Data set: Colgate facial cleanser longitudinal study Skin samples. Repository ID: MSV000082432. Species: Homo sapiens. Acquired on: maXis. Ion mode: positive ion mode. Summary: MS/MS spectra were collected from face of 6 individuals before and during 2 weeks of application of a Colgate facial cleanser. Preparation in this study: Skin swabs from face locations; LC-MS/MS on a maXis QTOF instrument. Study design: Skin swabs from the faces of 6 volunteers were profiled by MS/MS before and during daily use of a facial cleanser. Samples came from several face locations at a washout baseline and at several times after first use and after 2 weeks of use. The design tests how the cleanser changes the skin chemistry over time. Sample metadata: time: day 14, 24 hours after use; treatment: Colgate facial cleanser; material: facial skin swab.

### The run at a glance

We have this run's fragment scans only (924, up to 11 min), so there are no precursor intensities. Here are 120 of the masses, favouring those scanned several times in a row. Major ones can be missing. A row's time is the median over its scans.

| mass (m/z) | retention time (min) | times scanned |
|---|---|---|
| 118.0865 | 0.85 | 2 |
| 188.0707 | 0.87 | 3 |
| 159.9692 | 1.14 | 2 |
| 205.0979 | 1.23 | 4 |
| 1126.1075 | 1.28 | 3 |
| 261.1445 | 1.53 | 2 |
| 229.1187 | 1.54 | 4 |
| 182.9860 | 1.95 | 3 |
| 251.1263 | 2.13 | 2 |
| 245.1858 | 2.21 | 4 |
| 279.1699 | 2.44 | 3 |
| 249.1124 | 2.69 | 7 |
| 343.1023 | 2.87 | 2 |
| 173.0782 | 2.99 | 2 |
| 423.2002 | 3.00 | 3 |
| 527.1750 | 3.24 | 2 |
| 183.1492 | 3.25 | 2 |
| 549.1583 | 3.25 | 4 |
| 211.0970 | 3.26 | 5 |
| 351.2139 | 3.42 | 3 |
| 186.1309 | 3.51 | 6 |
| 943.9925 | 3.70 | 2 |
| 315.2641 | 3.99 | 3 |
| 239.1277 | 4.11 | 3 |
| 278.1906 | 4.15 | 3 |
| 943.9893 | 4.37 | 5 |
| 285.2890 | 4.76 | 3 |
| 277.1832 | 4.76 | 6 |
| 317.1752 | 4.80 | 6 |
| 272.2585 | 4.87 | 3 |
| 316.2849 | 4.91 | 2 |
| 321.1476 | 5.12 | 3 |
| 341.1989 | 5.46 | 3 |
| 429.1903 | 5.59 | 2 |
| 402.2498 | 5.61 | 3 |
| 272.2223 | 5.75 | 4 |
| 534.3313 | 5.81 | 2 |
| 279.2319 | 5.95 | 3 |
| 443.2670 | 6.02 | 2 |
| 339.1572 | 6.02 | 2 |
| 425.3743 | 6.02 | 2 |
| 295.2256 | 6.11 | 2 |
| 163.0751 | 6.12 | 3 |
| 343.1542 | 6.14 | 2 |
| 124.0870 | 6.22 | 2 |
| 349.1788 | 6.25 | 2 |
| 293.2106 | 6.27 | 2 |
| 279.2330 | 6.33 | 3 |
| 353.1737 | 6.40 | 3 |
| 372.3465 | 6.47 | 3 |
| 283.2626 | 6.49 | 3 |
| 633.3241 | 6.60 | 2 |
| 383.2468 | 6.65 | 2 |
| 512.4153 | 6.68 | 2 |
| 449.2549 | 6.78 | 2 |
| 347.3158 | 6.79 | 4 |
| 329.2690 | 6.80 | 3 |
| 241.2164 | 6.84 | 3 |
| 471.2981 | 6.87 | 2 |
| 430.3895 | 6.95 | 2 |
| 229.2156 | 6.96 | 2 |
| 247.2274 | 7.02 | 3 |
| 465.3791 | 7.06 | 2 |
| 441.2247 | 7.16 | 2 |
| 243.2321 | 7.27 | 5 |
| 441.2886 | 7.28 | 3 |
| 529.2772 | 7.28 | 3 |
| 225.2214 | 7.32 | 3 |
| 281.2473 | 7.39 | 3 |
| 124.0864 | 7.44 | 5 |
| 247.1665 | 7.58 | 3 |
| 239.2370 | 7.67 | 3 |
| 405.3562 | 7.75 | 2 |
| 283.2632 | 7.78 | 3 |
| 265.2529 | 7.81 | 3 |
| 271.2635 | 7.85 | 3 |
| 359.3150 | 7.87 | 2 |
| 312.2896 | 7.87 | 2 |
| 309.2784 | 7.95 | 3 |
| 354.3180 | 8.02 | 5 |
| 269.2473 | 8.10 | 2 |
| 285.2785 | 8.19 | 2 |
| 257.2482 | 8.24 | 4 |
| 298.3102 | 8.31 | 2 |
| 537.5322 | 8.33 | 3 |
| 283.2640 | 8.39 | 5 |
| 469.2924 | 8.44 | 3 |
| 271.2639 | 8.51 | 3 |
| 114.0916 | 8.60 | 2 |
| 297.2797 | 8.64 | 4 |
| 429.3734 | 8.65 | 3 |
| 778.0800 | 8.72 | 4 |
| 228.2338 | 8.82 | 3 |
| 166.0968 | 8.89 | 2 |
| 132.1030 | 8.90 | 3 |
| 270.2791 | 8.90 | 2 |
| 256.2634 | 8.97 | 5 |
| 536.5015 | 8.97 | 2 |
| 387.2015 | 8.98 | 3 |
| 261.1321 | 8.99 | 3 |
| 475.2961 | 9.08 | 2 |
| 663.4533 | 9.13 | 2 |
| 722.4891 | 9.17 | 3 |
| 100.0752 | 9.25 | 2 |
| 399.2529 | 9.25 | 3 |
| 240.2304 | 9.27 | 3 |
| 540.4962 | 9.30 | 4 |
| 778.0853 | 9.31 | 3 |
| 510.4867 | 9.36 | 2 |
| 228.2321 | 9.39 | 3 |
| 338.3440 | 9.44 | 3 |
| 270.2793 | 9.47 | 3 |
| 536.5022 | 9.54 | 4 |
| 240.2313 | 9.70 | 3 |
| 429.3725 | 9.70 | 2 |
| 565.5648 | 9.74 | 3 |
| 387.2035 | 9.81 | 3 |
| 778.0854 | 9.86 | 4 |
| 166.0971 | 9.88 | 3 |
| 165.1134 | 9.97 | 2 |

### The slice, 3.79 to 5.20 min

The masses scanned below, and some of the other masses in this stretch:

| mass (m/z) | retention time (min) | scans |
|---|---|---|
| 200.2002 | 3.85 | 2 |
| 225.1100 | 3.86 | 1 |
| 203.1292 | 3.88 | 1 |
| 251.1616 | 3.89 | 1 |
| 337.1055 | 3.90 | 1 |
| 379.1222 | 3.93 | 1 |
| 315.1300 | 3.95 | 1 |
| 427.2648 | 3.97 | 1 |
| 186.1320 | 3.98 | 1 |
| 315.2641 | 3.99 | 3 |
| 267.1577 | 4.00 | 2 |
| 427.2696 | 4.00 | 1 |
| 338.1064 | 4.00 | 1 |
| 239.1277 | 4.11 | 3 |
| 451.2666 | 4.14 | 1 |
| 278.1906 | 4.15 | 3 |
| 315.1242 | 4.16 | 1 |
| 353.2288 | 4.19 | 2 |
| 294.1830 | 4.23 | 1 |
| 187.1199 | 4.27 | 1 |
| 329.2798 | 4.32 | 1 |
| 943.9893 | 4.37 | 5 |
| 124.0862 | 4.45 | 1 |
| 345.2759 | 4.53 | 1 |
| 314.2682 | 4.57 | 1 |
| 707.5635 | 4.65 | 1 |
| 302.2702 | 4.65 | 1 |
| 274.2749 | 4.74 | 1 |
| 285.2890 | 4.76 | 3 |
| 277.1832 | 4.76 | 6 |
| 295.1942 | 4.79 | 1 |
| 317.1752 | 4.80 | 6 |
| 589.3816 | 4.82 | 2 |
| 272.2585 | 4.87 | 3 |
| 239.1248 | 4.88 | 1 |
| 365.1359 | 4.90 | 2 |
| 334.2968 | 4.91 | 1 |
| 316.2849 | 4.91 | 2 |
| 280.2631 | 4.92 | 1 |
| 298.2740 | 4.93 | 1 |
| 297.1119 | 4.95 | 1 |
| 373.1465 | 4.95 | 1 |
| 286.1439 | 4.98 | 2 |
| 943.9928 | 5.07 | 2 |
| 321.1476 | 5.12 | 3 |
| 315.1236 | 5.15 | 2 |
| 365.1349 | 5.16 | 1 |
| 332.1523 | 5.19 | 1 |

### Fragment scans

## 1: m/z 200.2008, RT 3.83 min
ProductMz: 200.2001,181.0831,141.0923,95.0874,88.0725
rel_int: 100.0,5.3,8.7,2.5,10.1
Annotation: Composition C12H26NO+; not identified further.

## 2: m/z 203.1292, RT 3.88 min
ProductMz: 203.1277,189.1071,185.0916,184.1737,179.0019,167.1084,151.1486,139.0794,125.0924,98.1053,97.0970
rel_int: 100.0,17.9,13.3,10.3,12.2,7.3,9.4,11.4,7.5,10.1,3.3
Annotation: Composition C10H19O4+; not identified further. A better scan would help confirm this.

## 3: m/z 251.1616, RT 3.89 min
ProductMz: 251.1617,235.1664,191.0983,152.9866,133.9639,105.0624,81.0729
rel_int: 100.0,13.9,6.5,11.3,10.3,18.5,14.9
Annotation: Tentative composition C15H23O3+. A better scan would help confirm this.

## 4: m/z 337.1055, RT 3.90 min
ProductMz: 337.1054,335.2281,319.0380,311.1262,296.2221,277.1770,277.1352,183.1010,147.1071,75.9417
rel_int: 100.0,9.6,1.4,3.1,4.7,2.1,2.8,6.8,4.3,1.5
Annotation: Tentative composition C18H18NaO5+. This ion alone may not settle the call.

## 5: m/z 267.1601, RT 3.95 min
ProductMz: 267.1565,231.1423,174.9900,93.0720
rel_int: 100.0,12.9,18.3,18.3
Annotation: Tentative composition C15H23O4+. A better scan would help confirm this.

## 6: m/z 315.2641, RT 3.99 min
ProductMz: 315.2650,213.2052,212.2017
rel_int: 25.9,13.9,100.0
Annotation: Tentatively 2-[3-(decanoylamino)propyl-dimethylazaniumyl]acetate, CCCCCCCCCC(=O)NCCC[N+](C)(C)CC(=O)[O-] (C17H34N2O3, [M+H]+). (p = 0.54).
Peaks: m/z 212.2017 C13H26NO+; m/z 315.2650 C17H35N2O3+ (precursor)
Structure candidates for C17H34N2O3 [M+H]+, most likely first: 0.54 2-[3-(decanoylamino)propyl-dimethylazaniumyl]acetate, CCCCCCCCCC(=O)NCCC[N+](C)(C)CC(=O)[O-]; 0.46 not listed

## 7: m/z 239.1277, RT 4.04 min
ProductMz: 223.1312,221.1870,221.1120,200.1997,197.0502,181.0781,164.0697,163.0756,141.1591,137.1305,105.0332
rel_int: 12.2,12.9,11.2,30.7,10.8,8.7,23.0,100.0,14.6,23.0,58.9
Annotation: Tentative composition C13H19O4+. (p = 0.73).
Peaks: m/z 105.0332 C7H5O+; m/z 163.0756 C10H11O2+
Structure candidates for C13H18O4 [M+H]+, most likely first: 0.14 2-(2-hydroxypropoxy)propyl benzoate, CC(O)COC(C)COC(=O)c1ccccc1; 0.04 1-(2-hydroxypropoxy)propan-2-yl benzoate, CC(O)COCC(C)OC(=O)c1ccccc1; 0.04 2-(1-hydroxypropan-2-yloxy)propyl benzoate, CC(CO)OC(C)COC(=O)c1ccccc1; 0.78 not listed

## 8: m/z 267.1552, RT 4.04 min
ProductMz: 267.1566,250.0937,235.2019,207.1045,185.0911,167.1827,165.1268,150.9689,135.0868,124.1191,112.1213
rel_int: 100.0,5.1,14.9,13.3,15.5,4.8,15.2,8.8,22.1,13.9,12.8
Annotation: Tentative composition C13H24NaO4+. A better scan would help confirm this.

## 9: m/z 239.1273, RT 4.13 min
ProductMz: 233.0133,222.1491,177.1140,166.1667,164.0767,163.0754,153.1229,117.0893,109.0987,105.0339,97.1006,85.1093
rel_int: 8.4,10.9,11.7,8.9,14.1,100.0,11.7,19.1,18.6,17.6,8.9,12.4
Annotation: Likely formula C13H18O4 ([M+H]+, ion C13H19O4+). (p = 0.84). Likely class: Benzene and substituted derivatives. A better scan would help confirm this.
Peaks: m/z 97.1006 C7H13+; m/z 105.0339 C7H5O+; m/z 163.0754 C10H11O2+
Structure candidates for C13H18O4 [M+H]+, most likely first: 0.29 1-(2-hydroxypropoxy)propan-2-yl benzoate, CC(O)COCC(C)OC(=O)c1ccccc1; 0.06 1-(1-hydroxypropan-2-yloxy)propan-2-yl benzoate, CC(CO)OCC(C)OC(=O)c1ccccc1; 0.65 not listed

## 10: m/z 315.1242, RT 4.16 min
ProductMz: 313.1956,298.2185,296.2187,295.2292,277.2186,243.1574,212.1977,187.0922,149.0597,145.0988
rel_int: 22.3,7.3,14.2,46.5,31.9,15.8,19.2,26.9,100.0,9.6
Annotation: Tentative composition C18H19O5+. A better scan would help confirm this. Some main peaks are unassigned, so the spectrum may be mixed.

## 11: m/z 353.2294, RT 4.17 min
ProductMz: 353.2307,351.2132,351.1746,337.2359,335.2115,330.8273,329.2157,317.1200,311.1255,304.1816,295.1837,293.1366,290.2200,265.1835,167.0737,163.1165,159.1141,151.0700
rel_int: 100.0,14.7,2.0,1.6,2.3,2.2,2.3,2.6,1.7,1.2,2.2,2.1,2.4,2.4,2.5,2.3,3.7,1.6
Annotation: Tentative composition C20H33O5+. A better scan would help confirm this.

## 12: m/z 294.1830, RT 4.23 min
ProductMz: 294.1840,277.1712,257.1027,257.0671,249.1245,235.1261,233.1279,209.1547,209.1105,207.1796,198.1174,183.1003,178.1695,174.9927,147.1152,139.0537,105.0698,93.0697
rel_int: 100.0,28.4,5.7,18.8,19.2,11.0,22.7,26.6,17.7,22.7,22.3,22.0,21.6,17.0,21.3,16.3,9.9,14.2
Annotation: Tentative composition C20H24NO+. A better scan would help confirm this. Some main peaks are unassigned, so the spectrum may be mixed.

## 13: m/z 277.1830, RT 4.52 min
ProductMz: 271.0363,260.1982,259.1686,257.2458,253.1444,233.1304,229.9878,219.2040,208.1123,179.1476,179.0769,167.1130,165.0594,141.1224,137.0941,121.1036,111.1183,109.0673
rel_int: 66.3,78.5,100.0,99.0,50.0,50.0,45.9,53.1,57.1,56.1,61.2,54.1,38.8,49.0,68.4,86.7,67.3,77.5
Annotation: Tentative composition C14H29O3S+. A better scan would help confirm this. Some main peaks are unassigned, so the spectrum may be mixed.

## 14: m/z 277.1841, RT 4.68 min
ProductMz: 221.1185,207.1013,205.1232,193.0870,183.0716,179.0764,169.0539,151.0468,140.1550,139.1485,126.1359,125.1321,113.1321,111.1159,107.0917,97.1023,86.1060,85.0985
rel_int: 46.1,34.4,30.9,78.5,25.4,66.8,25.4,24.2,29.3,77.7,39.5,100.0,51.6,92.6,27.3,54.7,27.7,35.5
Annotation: Tentative composition C14H29O3S+. A better scan would help confirm this. Some main peaks are unassigned, so the spectrum may be mixed.

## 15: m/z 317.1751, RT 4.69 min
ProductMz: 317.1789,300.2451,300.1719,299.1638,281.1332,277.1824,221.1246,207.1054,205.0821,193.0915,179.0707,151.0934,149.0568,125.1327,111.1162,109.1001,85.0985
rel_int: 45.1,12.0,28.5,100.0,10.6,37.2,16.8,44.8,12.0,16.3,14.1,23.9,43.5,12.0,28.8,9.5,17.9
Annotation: Tentative composition C19H25O4+. A better scan would help confirm this.

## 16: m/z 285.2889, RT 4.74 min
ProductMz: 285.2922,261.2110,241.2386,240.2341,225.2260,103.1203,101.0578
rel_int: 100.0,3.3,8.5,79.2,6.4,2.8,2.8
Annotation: Composition C17H37N2O+; not identified further. A better scan would help confirm this.

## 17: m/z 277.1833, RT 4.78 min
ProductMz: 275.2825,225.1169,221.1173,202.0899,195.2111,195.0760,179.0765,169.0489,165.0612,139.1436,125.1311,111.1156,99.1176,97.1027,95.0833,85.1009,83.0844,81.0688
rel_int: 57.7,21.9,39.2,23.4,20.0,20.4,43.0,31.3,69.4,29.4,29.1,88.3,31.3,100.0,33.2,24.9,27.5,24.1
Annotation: Tentative composition C14H29O3S+. Some main peaks are unassigned, so the spectrum may be mixed.

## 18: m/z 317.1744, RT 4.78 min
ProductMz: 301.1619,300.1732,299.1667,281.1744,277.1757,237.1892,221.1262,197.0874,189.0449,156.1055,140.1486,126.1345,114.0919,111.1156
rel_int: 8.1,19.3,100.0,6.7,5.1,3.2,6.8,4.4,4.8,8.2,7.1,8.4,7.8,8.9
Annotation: Tentative composition C19H25O4+. A better scan would help confirm this.

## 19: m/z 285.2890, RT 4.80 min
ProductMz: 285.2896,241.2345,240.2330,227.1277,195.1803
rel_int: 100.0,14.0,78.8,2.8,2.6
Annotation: Likely formula C17H36N2O ([M+H]+, ion C17H37N2O+). A better scan would help confirm this. (p = 0.90).
Peaks: m/z 240.2330 C15H30NO+; m/z 285.2896 C17H37N2O+ (precursor)
Structure candidates for C17H36N2O [M+H]+, most likely first: 0.09 N-[3-(Dimethylamino)propyl]dodecanamide, CCCCCCCCCCCC(=O)NCCCN(C)C; 0.04 N-[2-(dimethylamino)ethyl]tridecanamide, CCCCCCCCCCCCC(=O)NCCN(C)C; 0.03 N-[3-(ethylamino)propyl]dodecanamide, CCCCCCCCCCCC(=O)NCCCNCC; 0.84 not listed

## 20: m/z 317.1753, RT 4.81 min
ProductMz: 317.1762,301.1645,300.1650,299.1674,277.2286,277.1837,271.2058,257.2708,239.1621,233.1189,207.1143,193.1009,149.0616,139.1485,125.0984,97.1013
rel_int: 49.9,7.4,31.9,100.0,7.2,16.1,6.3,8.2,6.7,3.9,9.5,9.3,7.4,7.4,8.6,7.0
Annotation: Composition C19H25O4+; not identified further. A better scan would help confirm this.

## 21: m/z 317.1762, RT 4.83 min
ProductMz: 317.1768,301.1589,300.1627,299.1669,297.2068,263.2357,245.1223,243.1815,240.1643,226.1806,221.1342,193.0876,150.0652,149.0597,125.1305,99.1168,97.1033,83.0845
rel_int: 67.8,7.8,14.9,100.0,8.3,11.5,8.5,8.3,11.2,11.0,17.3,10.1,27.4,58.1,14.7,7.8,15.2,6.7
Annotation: Tentative composition C19H25O4+. A better scan would help confirm this.

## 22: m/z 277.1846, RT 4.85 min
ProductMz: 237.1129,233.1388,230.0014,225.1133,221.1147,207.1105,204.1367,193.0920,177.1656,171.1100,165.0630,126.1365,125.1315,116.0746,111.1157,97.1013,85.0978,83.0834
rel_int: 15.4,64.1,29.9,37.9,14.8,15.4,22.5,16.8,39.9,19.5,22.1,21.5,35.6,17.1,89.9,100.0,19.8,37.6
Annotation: Tentative composition C14H29O3S+. A better scan would help confirm this. Some main peaks are unassigned, so the spectrum may be mixed.

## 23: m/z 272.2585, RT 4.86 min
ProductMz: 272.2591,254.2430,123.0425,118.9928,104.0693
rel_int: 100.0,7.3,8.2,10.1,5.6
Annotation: Tentative composition C16H34NO2+. A better scan would help confirm this.

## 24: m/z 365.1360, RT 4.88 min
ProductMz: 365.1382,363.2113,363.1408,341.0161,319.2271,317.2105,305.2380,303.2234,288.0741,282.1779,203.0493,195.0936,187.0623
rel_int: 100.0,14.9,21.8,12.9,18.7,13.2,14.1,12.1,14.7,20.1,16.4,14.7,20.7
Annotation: Composition C20H22NaO5+; not identified further. This ion alone may not settle the call. Some main peaks are unassigned, so the spectrum may be mixed.

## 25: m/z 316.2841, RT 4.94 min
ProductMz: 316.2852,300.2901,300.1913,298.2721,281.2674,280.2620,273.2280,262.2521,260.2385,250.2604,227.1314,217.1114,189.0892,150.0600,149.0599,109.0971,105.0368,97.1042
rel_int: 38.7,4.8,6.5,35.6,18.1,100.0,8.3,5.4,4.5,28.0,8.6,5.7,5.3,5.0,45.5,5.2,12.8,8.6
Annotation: Likely formula C18H37NO3 ([M+H]+, ion C18H38NO3+). (p = 0.72).
Peaks: m/z 262.2521 C18H32N+; m/z 280.2620 C18H34NO+; m/z 298.2721 C18H36NO2+; m/z 316.2852 C18H38NO3+ (precursor)
Structure candidates for C18H37NO3 [M+H]+, most likely first: 0.12 Prosopine, CC(O)CCCCCCCCCCC1CCC(O)C(CO)N1; 0.88 not listed

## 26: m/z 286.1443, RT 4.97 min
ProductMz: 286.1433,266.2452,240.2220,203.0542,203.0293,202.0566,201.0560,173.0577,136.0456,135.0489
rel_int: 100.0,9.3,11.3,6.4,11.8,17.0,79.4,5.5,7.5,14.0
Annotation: Composition C17H20NO3+; not identified further. (p = 0.96). Likely class: Benzodioxoles. A better scan would help confirm this.
Peaks: m/z 201.0560 C12H9O3+; m/z 286.1433 C17H20NO3+ (precursor)

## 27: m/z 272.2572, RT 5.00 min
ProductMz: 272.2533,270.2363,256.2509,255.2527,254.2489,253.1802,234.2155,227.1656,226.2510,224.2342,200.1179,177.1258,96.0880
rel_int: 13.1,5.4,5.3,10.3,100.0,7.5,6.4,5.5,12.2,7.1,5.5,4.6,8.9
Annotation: Likely formula C16H33NO2 ([M+H]+, ion C16H34NO2+). A better scan would help confirm this. (p = 0.92).
Peaks: m/z 226.2510 C15H32N+; m/z 254.2489 C16H32NO+

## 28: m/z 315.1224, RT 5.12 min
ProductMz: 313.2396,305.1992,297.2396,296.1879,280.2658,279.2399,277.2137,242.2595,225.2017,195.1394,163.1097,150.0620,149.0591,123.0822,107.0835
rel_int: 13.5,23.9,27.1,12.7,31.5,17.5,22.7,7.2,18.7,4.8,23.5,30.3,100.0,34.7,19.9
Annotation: Tentative composition C18H19O5+. Some main peaks are unassigned, so the spectrum may be mixed.

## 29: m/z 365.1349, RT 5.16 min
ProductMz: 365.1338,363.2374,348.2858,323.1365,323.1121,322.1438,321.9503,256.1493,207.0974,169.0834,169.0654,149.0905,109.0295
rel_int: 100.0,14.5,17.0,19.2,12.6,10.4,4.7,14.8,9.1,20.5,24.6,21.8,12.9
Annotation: Composition C20H22NaO5+; not identified further. This ion alone may not settle the call.

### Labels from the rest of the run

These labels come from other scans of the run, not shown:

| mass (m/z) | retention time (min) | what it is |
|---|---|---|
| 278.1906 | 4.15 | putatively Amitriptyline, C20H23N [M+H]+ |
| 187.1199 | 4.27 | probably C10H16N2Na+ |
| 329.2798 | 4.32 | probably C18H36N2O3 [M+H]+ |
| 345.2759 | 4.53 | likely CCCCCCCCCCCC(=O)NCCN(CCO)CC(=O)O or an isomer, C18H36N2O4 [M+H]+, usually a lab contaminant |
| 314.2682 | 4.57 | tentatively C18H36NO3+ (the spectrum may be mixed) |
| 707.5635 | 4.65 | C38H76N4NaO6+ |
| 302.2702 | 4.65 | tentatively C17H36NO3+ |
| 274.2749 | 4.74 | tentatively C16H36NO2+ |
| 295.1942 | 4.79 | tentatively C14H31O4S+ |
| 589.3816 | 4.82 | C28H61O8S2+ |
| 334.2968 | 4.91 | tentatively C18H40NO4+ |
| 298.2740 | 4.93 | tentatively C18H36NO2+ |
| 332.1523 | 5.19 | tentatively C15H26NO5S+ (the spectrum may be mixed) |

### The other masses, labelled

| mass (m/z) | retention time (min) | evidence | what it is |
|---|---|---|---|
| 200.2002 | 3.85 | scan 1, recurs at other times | probably C12H26NO+ (perhaps background, or a peak's tail) |
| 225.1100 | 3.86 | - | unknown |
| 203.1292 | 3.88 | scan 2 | probably C10H19O4+ |
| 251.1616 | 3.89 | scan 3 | tentatively C15H23O3+ |
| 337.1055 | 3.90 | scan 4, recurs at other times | tentatively C18H18NaO5+ (perhaps background, or a peak's tail) |
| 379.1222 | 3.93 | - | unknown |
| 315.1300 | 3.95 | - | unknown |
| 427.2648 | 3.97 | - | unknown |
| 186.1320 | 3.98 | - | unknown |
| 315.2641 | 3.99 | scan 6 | tentatively 2-[3-(decanoylamino)propyl-dimethylazaniumyl]acetate, C17H34N2O3 [M+H]+, usually a lab contaminant |
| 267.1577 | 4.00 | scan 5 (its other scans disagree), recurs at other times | tentatively C15H23O4+ (perhaps background, or a peak's tail) |
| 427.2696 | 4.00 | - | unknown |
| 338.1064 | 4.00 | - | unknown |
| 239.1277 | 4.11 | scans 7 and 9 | probably C13H18O4 [M+H]+ |
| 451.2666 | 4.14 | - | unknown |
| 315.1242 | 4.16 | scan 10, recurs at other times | tentatively C18H19O5+ (the spectrum may be mixed) (perhaps background, or a peak's tail) |
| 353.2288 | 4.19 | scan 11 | tentatively C20H33O5+ |
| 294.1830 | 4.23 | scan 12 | tentatively C20H24NO+ (the spectrum may be mixed) |
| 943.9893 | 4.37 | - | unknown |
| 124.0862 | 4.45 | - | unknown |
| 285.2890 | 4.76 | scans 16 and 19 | probably C17H36N2O [M+H]+ |
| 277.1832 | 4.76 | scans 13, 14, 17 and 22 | tentatively C14H29O3S+ (the spectrum may be mixed) |
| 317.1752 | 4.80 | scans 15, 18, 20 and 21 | tentatively C19H25O4+ |
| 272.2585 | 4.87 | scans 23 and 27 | probably C16H33NO2 [M+H]+ |
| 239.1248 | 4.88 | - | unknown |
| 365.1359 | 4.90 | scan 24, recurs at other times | probably C20H22NaO5+ (the spectrum may be mixed) (perhaps background, or a peak's tail) |
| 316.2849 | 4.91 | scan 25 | probably C18H37NO3 [M+H]+ |
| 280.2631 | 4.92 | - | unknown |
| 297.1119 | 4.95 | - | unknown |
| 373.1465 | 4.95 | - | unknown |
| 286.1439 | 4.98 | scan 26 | probably C17H20NO3+ |
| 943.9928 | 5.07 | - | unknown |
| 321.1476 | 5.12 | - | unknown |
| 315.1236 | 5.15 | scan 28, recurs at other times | tentatively C18H19O5+ (the spectrum may be mixed) (perhaps background, or a peak's tail) |
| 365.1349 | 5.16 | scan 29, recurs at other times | probably C20H22NaO5+ (perhaps background, or a peak's tail) |